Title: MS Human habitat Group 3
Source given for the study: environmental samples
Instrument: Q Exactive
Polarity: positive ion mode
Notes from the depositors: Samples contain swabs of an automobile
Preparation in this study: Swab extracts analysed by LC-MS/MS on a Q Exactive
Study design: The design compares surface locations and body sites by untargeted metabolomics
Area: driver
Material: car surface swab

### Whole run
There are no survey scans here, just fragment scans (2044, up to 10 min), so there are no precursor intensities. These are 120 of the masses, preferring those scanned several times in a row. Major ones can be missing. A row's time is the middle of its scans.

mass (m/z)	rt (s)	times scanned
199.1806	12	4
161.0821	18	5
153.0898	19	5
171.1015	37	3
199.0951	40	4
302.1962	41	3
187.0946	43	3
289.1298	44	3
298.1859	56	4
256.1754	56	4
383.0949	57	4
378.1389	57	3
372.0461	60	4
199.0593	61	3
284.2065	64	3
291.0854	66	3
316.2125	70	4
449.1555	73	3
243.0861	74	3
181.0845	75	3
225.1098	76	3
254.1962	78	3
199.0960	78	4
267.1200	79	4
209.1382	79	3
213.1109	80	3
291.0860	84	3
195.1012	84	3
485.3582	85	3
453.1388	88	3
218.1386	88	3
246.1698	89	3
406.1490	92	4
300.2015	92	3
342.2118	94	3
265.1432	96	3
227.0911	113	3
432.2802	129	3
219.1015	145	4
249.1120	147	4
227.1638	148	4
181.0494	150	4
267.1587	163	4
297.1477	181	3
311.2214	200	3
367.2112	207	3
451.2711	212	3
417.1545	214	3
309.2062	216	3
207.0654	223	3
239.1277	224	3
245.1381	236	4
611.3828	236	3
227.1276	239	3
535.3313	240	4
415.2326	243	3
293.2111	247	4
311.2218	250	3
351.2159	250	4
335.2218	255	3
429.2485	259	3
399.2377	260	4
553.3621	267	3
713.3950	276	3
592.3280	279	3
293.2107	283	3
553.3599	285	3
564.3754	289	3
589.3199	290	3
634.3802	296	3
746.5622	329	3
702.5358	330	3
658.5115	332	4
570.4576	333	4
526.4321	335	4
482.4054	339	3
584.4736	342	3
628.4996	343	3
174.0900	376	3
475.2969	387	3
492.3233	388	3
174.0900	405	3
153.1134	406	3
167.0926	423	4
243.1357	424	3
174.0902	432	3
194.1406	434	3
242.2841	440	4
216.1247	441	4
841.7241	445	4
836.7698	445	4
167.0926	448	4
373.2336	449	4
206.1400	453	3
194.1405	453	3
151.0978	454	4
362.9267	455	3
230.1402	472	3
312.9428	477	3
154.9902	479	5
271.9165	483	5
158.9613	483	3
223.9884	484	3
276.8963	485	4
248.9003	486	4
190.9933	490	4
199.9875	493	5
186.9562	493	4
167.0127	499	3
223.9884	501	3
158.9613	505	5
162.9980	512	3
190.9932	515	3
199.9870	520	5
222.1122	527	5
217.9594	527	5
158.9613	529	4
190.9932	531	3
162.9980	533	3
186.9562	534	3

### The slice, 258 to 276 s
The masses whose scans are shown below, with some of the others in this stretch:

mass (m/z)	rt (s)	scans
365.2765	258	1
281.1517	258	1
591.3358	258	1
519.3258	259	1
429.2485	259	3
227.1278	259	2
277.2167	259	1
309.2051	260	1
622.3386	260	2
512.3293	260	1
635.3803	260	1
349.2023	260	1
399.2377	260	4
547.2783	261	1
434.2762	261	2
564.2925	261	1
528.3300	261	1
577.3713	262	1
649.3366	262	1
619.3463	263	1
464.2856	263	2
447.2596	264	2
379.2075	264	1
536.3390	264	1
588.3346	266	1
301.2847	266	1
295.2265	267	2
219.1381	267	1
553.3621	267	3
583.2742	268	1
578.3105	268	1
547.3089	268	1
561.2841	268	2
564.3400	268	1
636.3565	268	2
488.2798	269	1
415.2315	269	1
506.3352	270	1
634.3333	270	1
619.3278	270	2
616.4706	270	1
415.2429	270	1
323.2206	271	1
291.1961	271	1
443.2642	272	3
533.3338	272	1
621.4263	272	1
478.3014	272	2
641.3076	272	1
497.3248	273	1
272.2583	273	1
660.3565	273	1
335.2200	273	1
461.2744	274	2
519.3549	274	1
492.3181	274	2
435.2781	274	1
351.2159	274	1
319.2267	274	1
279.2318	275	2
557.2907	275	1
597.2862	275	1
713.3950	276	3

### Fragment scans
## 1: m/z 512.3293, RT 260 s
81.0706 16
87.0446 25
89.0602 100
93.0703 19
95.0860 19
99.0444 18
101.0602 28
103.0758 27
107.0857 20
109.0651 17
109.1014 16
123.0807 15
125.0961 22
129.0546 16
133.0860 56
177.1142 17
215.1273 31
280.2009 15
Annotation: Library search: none. No confident formula. Low-mass fragments fit 123.0807 C8H11O+, 109.1014 C8H13+, 109.0651 C7H9O+, 107.0857 C8H11+, 103.0758 C5H11O2+, 101.0602 C5H9O2+, 99.0444 C5H7O2+, 95.0860 C7H11+, 93.0703 C7H9+, 89.0602 C4H9O2+, 87.0446 C4H7O2+, 81.0706 C6H9+. Commonly read as 89.0602 (polyethylene glycol unit), though other structures fit.

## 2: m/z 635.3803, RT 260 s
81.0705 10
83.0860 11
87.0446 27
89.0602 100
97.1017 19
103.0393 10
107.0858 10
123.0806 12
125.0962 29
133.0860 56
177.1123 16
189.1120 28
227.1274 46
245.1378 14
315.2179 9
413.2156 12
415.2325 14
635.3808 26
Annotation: [M+H]+ of C28H58O15; best candidate, uncertain: HO-PEG14-OH, OCCOCCOCCOCCOCCOCCOCCOCCOCCOCCOCCOCCOCCOCCO. A better scan would help confirm this. Estimated probability 0.67.
Candidates for C28H58O15 [M+H]+, with the chance of each:
- HO-PEG14-OH, OCCOCCOCCOCCOCCOCCOCCOCCOCCOCCOCCOCCOCCOCCO 67%
- not listed 33%
Peak formulas, by exact mass:
- m/z 81.0705 C6H9+
- m/z 83.0860 C6H11+
- m/z 87.0446 C4H7O2+
- m/z 89.0602 C4H9O2+
- m/z 97.1017 C7H13+
- m/z 103.0393 C4H7O3+
- m/z 107.0858 C8H11+
- m/z 123.0806 C8H11O+
- m/z 125.0962 C8H13O+
- m/z 177.1123 C8H17O4+
- m/z 189.1120 C9H17O4+
- m/z 227.1274 C12H19O4+
- m/z 245.1378 C12H21O5+
- m/z 315.2179 C17H31O5+
- m/z 635.3808 precursor

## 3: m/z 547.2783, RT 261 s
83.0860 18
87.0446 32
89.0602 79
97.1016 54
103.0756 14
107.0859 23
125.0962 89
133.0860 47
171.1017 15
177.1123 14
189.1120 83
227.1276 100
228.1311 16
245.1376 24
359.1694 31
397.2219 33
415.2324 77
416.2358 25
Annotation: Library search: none. Candidate ion formulas, none certain: C25H44N2O9P+, score 0.12. Low-mass fragments fit 107.0859 C8H11+, 103.0756 C5H11O2+, 97.1016 C7H13+, 89.0602 C4H9O2+, 87.0446 C4H7O2+, 83.0860 C6H11+. Commonly read as 89.0602 (polyethylene glycol unit), though other structures fit.

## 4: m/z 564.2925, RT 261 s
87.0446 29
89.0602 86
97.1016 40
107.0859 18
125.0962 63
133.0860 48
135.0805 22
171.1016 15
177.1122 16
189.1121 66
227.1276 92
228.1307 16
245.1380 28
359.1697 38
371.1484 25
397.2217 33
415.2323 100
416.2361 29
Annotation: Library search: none. Candidate ion formulas, none certain: C31H43NNaO7+, score 0.12. Low-mass fragments fit 125.0962 C8H13O+, 107.0859 C8H11+, 97.1016 C7H13+, 89.0602 C4H9O2+, 87.0446 C4H7O2+. Commonly read as 89.0602 (polyethylene glycol unit), though other structures fit.

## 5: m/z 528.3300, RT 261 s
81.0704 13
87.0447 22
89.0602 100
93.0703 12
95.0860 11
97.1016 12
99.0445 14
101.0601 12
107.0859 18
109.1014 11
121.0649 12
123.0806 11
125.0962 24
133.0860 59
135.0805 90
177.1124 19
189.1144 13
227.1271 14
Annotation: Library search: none. Candidate ion formulas, none certain: C24H51NO9P+, score 0.15. Low-mass fragments fit 125.0962 C8H13O+, 123.0806 C8H11O+, 109.1014 C8H13+, 107.0859 C8H11+, 101.0601 C5H9O2+, 99.0445 C5H7O2+, 97.1016 C7H13+, 95.0860 C7H11+, 93.0703 C7H9+, 89.0602 C4H9O2+, 87.0447 C4H7O2+, 81.0704 C6H9+. Commonly read as 89.0602 (polyethylene glycol unit), though other structures fit.

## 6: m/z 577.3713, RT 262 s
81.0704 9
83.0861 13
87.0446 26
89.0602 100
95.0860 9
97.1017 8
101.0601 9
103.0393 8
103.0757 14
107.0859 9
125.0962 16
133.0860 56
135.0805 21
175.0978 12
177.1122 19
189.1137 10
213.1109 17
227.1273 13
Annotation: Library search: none. No confident formula. Low-mass fragments fit 107.0859 C8H11+, 103.0757 C5H11O2+, 103.0393 C4H7O3+, 101.0601 C5H9O2+, 97.1017 C7H13+, 95.0860 C7H11+, 89.0602 C4H9O2+, 87.0446 C4H7O2+, 83.0861 C6H11+, 81.0704 C6H9+. Commonly read as 89.0602 (polyethylene glycol unit), though other structures fit.

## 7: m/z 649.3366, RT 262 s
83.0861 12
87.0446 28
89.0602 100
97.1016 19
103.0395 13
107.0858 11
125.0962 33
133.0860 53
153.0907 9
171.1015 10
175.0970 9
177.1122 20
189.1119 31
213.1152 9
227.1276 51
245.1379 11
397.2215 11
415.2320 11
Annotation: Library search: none. Candidate ion formulas, none certain: C38H49O9+, score 0.58. If right, neutral C38H48O9, [M+H]+. Assuming C38H49O9+: fragments: 415.2320 C21H35O8+, 397.2215 C21H33O7+, 245.1379 C12H21O5+, 227.1276 C12H19O4+, 189.1119 C9H17O4+, 175.0970 C8H15O4+, 171.1015 C9H15O3+, 153.0907 C9H13O2+, 125.0962 C8H13O+, 107.0858 C8H11+, 103.0395 C4H7O3+, 97.1016 C7H13+, 87.0446 C4H7O2+, 83.0861 C6H11+.

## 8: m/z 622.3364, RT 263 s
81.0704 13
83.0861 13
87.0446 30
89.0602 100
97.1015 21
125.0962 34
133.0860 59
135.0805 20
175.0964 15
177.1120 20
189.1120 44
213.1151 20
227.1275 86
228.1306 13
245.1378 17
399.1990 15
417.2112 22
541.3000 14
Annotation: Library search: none. No confident formula. Low-mass fragments fit 97.1015 C7H13+, 89.0602 C4H9O2+, 87.0446 C4H7O2+, 83.0861 C6H11+, 81.0704 C6H9+. Commonly read as 89.0602 (polyethylene glycol unit), though other structures fit.

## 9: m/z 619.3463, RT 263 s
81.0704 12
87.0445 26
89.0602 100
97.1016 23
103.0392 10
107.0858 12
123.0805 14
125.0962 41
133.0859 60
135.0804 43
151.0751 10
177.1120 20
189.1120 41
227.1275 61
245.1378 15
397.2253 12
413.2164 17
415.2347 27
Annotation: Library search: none. Candidate ion formulas, none certain: C34H51O10+, score 0.61. If right, neutral C34H50O10, [M+H]+. Assuming C34H51O10+: peaks explained: 415.2347 C21H35O8+, 413.2164 C21H33O8+, 245.1378 C12H21O5+, 227.1275 C12H19O4+, 189.1120 C9H17O4+, 151.0751 C9H11O2+, 135.0804 C9H11O+, 125.0962 C8H13O+, 123.0805 C8H11O+, 107.0858 C8H11+, 103.0392 C4H7O3+, 97.1016 C7H13+, 87.0445 C4H7O2+, 81.0704 C6H9+.

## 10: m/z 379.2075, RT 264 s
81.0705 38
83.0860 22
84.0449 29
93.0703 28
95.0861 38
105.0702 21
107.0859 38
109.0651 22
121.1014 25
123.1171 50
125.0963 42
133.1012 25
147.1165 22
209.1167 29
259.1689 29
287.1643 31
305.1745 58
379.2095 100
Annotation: Best ion formula, uncertain: C19H32NaO6+. This ion alone may not settle the call. Estimated probability 0.61.
Peak formulas, by exact mass:
- m/z 81.0705 C6H9+
- m/z 83.0860 C6H11+
- m/z 93.0703 C7H9+
- m/z 95.0861 C7H11+
- m/z 105.0702 C8H9+
- m/z 107.0859 C8H11+
- m/z 109.0651 C7H9O+
- m/z 121.1014 C9H13+
- m/z 123.1171 C9H15+
- m/z 125.0963 C8H13O+
- m/z 147.1165 C11H15+
- m/z 209.1167 C12H17O3+ (C7H15NaO3 lost)
- m/z 259.1689 C17H23O2+
- m/z 287.1643 C18H23O3+
- m/z 305.1745 C18H25O4+
- m/z 379.2095 precursor

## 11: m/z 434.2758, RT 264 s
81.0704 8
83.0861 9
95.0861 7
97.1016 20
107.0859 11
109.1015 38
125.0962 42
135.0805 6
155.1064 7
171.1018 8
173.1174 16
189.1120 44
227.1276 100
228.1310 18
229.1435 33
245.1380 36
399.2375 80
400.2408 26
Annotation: C21H40NO8+; most likely C21H36O8 as [M+NH4]+. No structure assigned. Estimated probability 0.99.
Peak formulas, by exact mass:
- m/z 81.0704 C6H9+
- m/z 83.0861 C6H11+
- m/z 95.0861 C7H11+
- m/z 97.1016 C7H13+
- m/z 107.0859 C8H11+
- m/z 109.1015 C8H13+
- m/z 125.0962 C8H13O+
- m/z 135.0805 C9H11O+
- m/z 155.1064 C9H15O2+
- m/z 171.1018 C9H15O3+
- m/z 173.1174 C9H17O3+
- m/z 189.1120 C9H17O4+
- m/z 227.1276 C12H19O4+
- m/z 229.1435 C12H21O4+
- m/z 245.1380 C12H21O5+ (C9H19NO3 lost)
- m/z 399.2375 C21H35O7+ (H2O + NH3 lost)

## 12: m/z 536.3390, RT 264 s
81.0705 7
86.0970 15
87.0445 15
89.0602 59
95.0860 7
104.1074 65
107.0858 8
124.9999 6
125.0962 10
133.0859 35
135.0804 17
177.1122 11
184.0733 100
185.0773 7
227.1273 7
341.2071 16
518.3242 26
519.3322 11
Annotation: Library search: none. No confident formula. Low-mass fragments fit 125.0962 C8H13O+, 107.0858 C8H11+, 104.1074 C5H14NO+, 95.0860 C7H11+, 89.0602 C4H9O2+, 87.0445 C4H7O2+, 86.0970 C5H12N+, 81.0705 C6H9+. Commonly read as 104.1074 (choline), 89.0602 (polyethylene glycol unit), though other structures fit.

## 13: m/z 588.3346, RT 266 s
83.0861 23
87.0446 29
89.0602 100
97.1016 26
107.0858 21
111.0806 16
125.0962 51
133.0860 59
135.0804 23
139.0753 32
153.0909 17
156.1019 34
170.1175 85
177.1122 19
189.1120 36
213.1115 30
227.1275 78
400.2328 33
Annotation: Best ion formula, uncertain: C29H50NO11+. Estimated probability 0.59.
Peak formulas, by exact mass:
- m/z 83.0861 C6H11+
- m/z 87.0446 C4H7O2+
- m/z 89.0602 C4H9O2+
- m/z 97.1016 C7H13+
- m/z 107.0858 C8H11+
- m/z 111.0806 C7H11O+
- m/z 125.0962 C8H13O+
- m/z 135.0804 C9H11O+
- m/z 139.0753 C8H11O2+
- m/z 153.0909 C9H13O2+
- m/z 156.1019 C8H14NO2+
- m/z 170.1175 C9H16NO2+
- m/z 177.1122 C8H17O4+
- m/z 189.1120 C9H17O4+
- m/z 213.1115 C11H17O4+
- m/z 227.1275 C12H19O4+
- m/z 400.2328 C20H34NO7+ (C9H16O4 lost)

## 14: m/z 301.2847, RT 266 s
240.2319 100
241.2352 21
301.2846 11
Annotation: Likely lauramidopropyl dimethylamine oxide, CCCCCCCCCCCC(=O)NCCC[N+](C)(C)[O-] or a close isomer (C17H36N2O2, [M+H]+). Estimated probability 0.76. Likely class: Fatty Acyls.
Peak formulas, by exact mass:
- m/z 240.2319 C15H30NO+ (C2H7NO lost)
- m/z 301.2846 precursor

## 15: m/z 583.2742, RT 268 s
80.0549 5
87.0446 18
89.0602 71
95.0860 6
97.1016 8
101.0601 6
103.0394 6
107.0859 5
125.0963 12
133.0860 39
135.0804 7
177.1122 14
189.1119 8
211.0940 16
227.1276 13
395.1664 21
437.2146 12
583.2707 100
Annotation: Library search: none. No confident formula. Low-mass fragments fit 125.0963 C8H13O+, 107.0859 C8H11+, 103.0394 C4H7O3+, 101.0601 C5H9O2+, 97.1016 C7H13+, 95.0860 C7H11+, 89.0602 C4H9O2+, 87.0446 C4H7O2+. Commonly read as 89.0602 (polyethylene glycol unit), though other structures fit.

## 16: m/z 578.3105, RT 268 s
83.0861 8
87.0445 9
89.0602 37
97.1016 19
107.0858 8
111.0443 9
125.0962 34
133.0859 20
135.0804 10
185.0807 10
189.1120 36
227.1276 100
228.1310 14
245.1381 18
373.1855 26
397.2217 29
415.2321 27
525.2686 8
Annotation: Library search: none. Candidate ion formulas, none certain: C27H49NO10P+, score 0.17. Low-mass fragments fit 111.0443 C6H7O2+, 107.0858 C8H11+, 97.1016 C7H13+, 89.0602 C4H9O2+, 87.0445 C4H7O2+, 83.0861 C6H11+. Commonly read as 89.0602 (polyethylene glycol unit), though other structures fit.

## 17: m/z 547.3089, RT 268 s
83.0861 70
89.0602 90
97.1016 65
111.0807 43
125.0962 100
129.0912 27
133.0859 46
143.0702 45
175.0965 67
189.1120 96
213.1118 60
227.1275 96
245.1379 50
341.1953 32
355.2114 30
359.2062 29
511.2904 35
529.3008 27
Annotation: Best ion formula, uncertain: C27H47O11+.
Peak formulas, by exact mass:
- m/z 83.0861 C6H11+
- m/z 89.0602 C4H9O2+
- m/z 97.1016 C7H13+
- m/z 111.0807 C7H11O+
- m/z 125.0962 C8H13O+
- m/z 129.0912 C7H13O2+
- m/z 143.0702 C7H11O3+
- m/z 175.0965 C8H15O4+
- m/z 189.1120 C9H17O4+
- m/z 213.1118 C11H17O4+
- m/z 227.1275 C12H19O4+
- m/z 245.1379 C12H21O5+
- m/z 341.1953 C18H29O6+
- m/z 355.2114 C19H31O6+ (C8H16O5 lost)
- m/z 359.2062 C18H31O7+ (C9H16O4 lost)
- m/z 511.2904 C27H43O9+ (2 H2O lost)
- m/z 529.3008 C27H45O10+ (H2O lost)

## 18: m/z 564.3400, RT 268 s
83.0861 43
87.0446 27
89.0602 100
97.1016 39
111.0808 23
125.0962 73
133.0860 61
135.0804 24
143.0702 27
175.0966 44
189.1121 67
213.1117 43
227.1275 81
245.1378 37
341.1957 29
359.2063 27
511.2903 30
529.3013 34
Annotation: Best ion formula, uncertain: C27H50NO11+.
Peak formulas, by exact mass:
- m/z 83.0861 C6H11+
- m/z 87.0446 C4H7O2+
- m/z 89.0602 C4H9O2+
- m/z 97.1016 C7H13+
- m/z 111.0808 C7H11O+
- m/z 125.0962 C8H13O+
- m/z 135.0804 C9H11O+
- m/z 143.0702 C7H11O3+
- m/z 175.0966 C8H15O4+
- m/z 189.1121 C9H17O4+
- m/z 213.1117 C11H17O4+
- m/z 227.1275 C12H19O4+
- m/z 245.1378 C12H21O5+
- m/z 341.1957 C18H29O6+
- m/z 359.2063 C18H31O7+
- m/z 511.2903 C27H43O9+ (2 H2O + NH3 lost)
- m/z 529.3013 C27H45O10+ (H2O + NH3 lost)

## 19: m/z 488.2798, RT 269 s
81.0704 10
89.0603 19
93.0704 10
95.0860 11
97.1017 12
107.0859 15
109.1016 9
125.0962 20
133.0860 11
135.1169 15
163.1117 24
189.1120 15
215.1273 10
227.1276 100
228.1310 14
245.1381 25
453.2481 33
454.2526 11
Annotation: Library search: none. No confident formula. Low-mass fragments fit 135.1169 C10H15+, 125.0962 C8H13O+, 109.1016 C8H13+, 107.0859 C8H11+, 97.1017 C7H13+, 95.0860 C7H11+, 93.0704 C7H9+, 89.0603 C4H9O2+, 81.0704 C6H9+. Commonly read as 89.0603 (polyethylene glycol unit), though other structures fit.

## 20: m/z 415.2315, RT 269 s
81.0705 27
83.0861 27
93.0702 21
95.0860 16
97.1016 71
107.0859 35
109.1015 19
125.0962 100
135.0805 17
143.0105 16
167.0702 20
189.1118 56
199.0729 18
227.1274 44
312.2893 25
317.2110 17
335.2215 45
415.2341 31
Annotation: Best ion formula, uncertain: C21H35O8+. A better scan would help confirm this. Estimated probability 0.88.
Peak formulas, by exact mass:
- m/z 81.0705 C6H9+
- m/z 83.0861 C6H11+
- m/z 93.0702 C7H9+
- m/z 95.0860 C7H11+
- m/z 97.1016 C7H13+
- m/z 107.0859 C8H11+
- m/z 109.1015 C8H13+
- m/z 125.0962 C8H13O+
- m/z 135.0805 C9H11O+
- m/z 167.0702 C9H11O3+
- m/z 189.1118 C9H17O4+
- m/z 227.1274 C12H19O4+ (C9H16O4 lost)
- m/z 317.2110 C20H29O3+
- m/z 335.2215 C20H31O4+ (CH4O4 lost)
- m/z 415.2341 precursor

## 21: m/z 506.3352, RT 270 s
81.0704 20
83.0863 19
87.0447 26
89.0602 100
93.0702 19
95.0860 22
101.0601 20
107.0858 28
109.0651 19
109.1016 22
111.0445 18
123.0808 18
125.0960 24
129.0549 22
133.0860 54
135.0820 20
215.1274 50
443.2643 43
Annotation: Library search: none. No confident formula. Low-mass fragments fit 129.0549 C6H9O3+, 123.0808 C8H11O+, 111.0445 C6H7O2+, 109.1016 C8H13+, 109.0651 C7H9O+, 107.0858 C8H11+, 101.0601 C5H9O2+, 95.0860 C7H11+, 93.0702 C7H9+, 89.0602 C4H9O2+, 87.0447 C4H7O2+, 83.0863 C6H11+, 81.0704 C6H9+. Commonly read as 89.0602 (polyethylene glycol unit), though other structures fit.

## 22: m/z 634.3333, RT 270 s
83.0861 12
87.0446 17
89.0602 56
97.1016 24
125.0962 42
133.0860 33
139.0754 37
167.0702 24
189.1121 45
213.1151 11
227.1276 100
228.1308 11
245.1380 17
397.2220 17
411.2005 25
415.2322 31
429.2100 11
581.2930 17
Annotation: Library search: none. No confident formula. Low-mass fragments fit 125.0962 C8H13O+, 97.1016 C7H13+, 89.0602 C4H9O2+, 87.0446 C4H7O2+, 83.0861 C6H11+. Commonly read as 89.0602 (polyethylene glycol unit), though other structures fit.

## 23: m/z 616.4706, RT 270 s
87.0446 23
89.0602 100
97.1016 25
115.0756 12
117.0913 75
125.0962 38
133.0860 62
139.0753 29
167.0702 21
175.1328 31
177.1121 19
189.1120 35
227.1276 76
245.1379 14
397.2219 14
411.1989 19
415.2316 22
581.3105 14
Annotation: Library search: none. No confident formula. Low-mass fragments fit 125.0962 C8H13O+, 117.0913 C6H13O2+, 115.0756 C6H11O2+, 97.1016 C7H13+, 89.0602 C4H9O2+, 87.0446 C4H7O2+. Commonly read as 89.0602 (polyethylene glycol unit), though other structures fit.

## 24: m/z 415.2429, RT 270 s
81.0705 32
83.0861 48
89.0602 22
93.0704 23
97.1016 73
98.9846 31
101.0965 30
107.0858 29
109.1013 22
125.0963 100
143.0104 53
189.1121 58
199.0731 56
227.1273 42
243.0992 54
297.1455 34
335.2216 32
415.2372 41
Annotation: Likely bis(2-butoxyethyl) 2-(3-hydroxybutoxy)ethyl phosphate, CCCCOCCOP(=O)(OCCOCCCC)OCCOCCC(C)O or a close isomer (C18H39O8P, [M+H]+). Estimated probability 0.77. Likely class: Organic phosphoric acids and derivatives.
Candidates for C18H39O8P [M+H]+, with the chance of each:
- bis(2-butoxyethyl) 2-(3-hydroxybutoxy)ethyl phosphate, CCCCOCCOP(=O)(OCCOCCCC)OCCOCCC(C)O 18%
- bis(2-butoxyethyl) 2-(4-hydroxybutoxy)ethyl phosphate, CCCCOCCOP(=O)(OCCOCCCC)OCCOCCCCO 11%
- not listed 71%
Peak formulas, by exact mass:
- m/z 81.0705 C6H9+
- m/z 83.0861 C6H11+
- m/z 89.0602 C4H9O2+
- m/z 93.0704 C7H9+
- m/z 97.1016 C7H13+
- m/z 98.9846 H4O4P+
- m/z 101.0965 C6H13O+
- m/z 107.0858 C8H11+
- m/z 109.1013 C8H13+
- m/z 125.0963 C8H13O+
- m/z 143.0104 C2H8O5P+
- m/z 189.1121 C9H17O4+
- m/z 199.0731 C6H16O5P+
- m/z 227.1273 C12H19O4+
- m/z 243.0992 C8H20O6P+ (C10H20O2 lost)
- m/z 297.1455 C12H26O6P+ (C6H14O2 lost)

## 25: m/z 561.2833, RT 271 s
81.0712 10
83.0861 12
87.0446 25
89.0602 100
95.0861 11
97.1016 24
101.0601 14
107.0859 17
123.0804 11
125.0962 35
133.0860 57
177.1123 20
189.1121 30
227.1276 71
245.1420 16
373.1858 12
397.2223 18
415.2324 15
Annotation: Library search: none. No confident formula. Low-mass fragments fit 107.0859 C8H11+, 101.0601 C5H9O2+, 97.1016 C7H13+, 95.0861 C7H11+, 89.0602 C4H9O2+, 87.0446 C4H7O2+, 83.0861 C6H11+. Commonly read as 89.0602 (polyethylene glycol unit), though other structures fit.

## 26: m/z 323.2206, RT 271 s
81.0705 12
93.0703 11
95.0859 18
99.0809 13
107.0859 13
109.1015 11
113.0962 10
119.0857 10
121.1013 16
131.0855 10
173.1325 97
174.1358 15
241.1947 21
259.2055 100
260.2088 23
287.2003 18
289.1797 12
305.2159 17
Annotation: C19H31O4+; most likely C19H30O4 as [M+H]+. No structure assigned. Estimated probability 0.80.
Peak formulas, by exact mass:
- m/z 81.0705 C6H9+
- m/z 93.0703 C7H9+
- m/z 95.0859 C7H11+
- m/z 99.0809 C6H11O+
- m/z 107.0859 C8H11+
- m/z 109.1015 C8H13+
- m/z 113.0962 C7H13O+
- m/z 119.0857 C9H11+
- m/z 121.1013 C9H13+
- m/z 131.0855 C10H11+ (C9H20O4 lost)
- m/z 173.1325 C13H17+ (C6H14O4 lost)
- m/z 241.1947 C18H25+
- m/z 259.2055 C18H27O+ (CH2O2 + H2O lost)
- m/z 287.2003 C19H27O2+ (2 H2O lost)
- m/z 289.1797 C18H25O3+

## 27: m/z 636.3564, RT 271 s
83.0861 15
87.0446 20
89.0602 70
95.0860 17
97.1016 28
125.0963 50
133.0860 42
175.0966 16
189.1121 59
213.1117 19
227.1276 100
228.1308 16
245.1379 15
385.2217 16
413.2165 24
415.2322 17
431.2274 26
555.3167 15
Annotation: Best ion formula, uncertain: C30H54NO13+.
Peak formulas, by exact mass:
- m/z 83.0861 C6H11+
- m/z 87.0446 C4H7O2+
- m/z 89.0602 C4H9O2+
- m/z 95.0860 C7H11+
- m/z 97.1016 C7H13+
- m/z 125.0963 C8H13O+
- m/z 175.0966 C8H15O4+
- m/z 189.1121 C9H17O4+
- m/z 213.1117 C11H17O4+
- m/z 227.1276 C12H19O4+
- m/z 245.1379 C12H21O5+
- m/z 385.2217 C20H33O7+
- m/z 413.2165 C21H33O8+
- m/z 415.2322 C21H35O8+
- m/z 431.2274 C21H35O9+
- m/z 555.3167 C29H47O10+

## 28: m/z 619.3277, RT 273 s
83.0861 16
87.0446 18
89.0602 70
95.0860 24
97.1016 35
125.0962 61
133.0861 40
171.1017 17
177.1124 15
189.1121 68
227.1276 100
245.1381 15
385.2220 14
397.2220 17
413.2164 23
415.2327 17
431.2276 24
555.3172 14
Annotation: C30H51O13+; most likely C30H50O13 as [M+H]+. No structure assigned. Estimated probability 0.79.
Peak formulas, by exact mass:
- m/z 83.0861 C6H11+
- m/z 87.0446 C4H7O2+
- m/z 89.0602 C4H9O2+
- m/z 95.0860 C7H11+
- m/z 97.1016 C7H13+
- m/z 125.0962 C8H13O+
- m/z 171.1017 C9H15O3+
- m/z 177.1124 C8H17O4+
- m/z 189.1121 C9H17O4+
- m/z 227.1276 C12H19O4+
- m/z 245.1381 C12H21O5+
- m/z 385.2220 C20H33O7+
- m/z 397.2220 C21H33O7+
- m/z 413.2164 C21H33O8+
- m/z 415.2327 C21H35O8+
- m/z 431.2276 C21H35O9+ (C9H16O4 lost)
- m/z 555.3172 C29H47O10+ (CH2O2 + H2O lost)

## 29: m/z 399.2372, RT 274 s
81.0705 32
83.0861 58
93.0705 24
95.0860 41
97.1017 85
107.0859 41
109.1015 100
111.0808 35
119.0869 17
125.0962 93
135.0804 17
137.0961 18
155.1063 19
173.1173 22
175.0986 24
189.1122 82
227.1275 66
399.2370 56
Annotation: Appears at about the same time as scan 11, and together they fit one molecule, C21H36O8, as [M+NH4]+ there and [M+H-H2O]+ here. The ion is then C21H35O7+.
Peak formulas, by exact mass:
- m/z 81.0705 C6H9+
- m/z 83.0861 C6H11+
- m/z 93.0705 C7H9+
- m/z 95.0860 C7H11+
- m/z 97.1017 C7H13+
- m/z 107.0859 C8H11+
- m/z 109.1015 C8H13+
- m/z 111.0808 C7H11O+
- m/z 125.0962 C8H13O+
- m/z 135.0804 C9H11O+
- m/z 137.0961 C9H13O+
- m/z 155.1063 C9H15O2+
- m/z 173.1173 C9H17O3+
- m/z 189.1122 C9H17O4+
- m/z 227.1275 C12H19O4+ (C9H16O3 lost)
- m/z 399.2370 precursor

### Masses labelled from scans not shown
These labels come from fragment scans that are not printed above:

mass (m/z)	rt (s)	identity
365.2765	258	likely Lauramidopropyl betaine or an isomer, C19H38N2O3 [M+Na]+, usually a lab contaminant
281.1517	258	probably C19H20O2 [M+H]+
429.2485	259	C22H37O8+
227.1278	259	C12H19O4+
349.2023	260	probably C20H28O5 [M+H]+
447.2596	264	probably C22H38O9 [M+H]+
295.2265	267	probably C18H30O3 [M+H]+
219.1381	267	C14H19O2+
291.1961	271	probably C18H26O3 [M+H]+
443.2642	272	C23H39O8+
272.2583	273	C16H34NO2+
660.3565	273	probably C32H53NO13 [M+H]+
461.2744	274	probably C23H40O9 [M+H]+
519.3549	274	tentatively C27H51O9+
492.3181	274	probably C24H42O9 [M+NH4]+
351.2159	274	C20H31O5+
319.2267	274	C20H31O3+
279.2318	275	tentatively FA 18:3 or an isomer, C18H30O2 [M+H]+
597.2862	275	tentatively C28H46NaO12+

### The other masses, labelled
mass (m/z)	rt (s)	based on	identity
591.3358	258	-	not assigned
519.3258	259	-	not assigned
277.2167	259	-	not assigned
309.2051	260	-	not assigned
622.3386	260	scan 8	not assigned
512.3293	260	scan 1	not assigned
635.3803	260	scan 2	tentatively HO-PEG14-OH, C28H58O15 [M+H]+, usually a lab contaminant
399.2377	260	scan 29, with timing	probably [M+H-H2O]+ of the molecule that gives 434.2762 (C21H36O8)
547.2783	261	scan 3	not assigned
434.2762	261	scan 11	probably C21H36O8 [M+NH4]+
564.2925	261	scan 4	not assigned
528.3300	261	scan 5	not assigned
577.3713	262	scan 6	not assigned
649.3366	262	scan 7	not assigned
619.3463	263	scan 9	not assigned
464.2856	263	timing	probably [M+NH4]+ of the molecule that gives 447.2596 (C22H38O9)
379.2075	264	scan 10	tentatively C19H32NaO6+
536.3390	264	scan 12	not assigned
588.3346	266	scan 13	tentatively C29H50NO11+
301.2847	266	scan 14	likely lauramidopropyl dimethylamine oxide or an isomer, C17H36N2O2 [M+H]+, usually a lab contaminant
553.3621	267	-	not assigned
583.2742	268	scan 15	not assigned
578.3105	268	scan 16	not assigned
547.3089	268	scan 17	tentatively C27H47O11+
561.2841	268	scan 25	not assigned
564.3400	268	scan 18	tentatively C27H50NO11+
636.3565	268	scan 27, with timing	probably [M+NH4]+ of the molecule that gives 619.3278 (C30H50O13)
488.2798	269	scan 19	not assigned
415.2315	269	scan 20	tentatively C21H35O8+
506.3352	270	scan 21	not assigned
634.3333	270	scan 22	not assigned
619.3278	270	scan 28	probably C30H50O13 [M+H]+
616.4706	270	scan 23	not assigned
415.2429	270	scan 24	likely bis(2-butoxyethyl) 2-(3-hydroxybutoxy)ethyl phosphate or an isomer, C18H39O8P [M+H]+, usually a lab contaminant
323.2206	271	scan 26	probably C19H30O4 [M+H]+
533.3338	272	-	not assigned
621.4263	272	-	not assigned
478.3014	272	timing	probably [M+NH4]+ of the molecule that gives 461.2744 (C23H40O9)
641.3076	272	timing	probably [M+Na]+ of the molecule that gives 619.3278 (C30H50O13)
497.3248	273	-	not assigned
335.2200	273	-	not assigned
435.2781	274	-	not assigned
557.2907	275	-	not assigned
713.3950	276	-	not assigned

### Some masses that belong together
- At 261 s, 2 masses probably come from one molecule, C21H36O8: 434.2762 [M+NH4]+ and 399.2377 [M+H-H2O]+.
- At 264 s, 2 masses probably come from one molecule, C22H38O9: 447.2596 [M+H]+ and 464.2856 [M+NH4]+.
- At 270 s, 3 masses probably come from one molecule, C30H50O13: 619.3278 [M+H]+, 641.3076 [M+Na]+ and 636.3565 [M+NH4]+.
- At 274 s, 2 masses probably come from one molecule, C23H40O9: 461.2744 [M+H]+ and 478.3014 [M+NH4]+.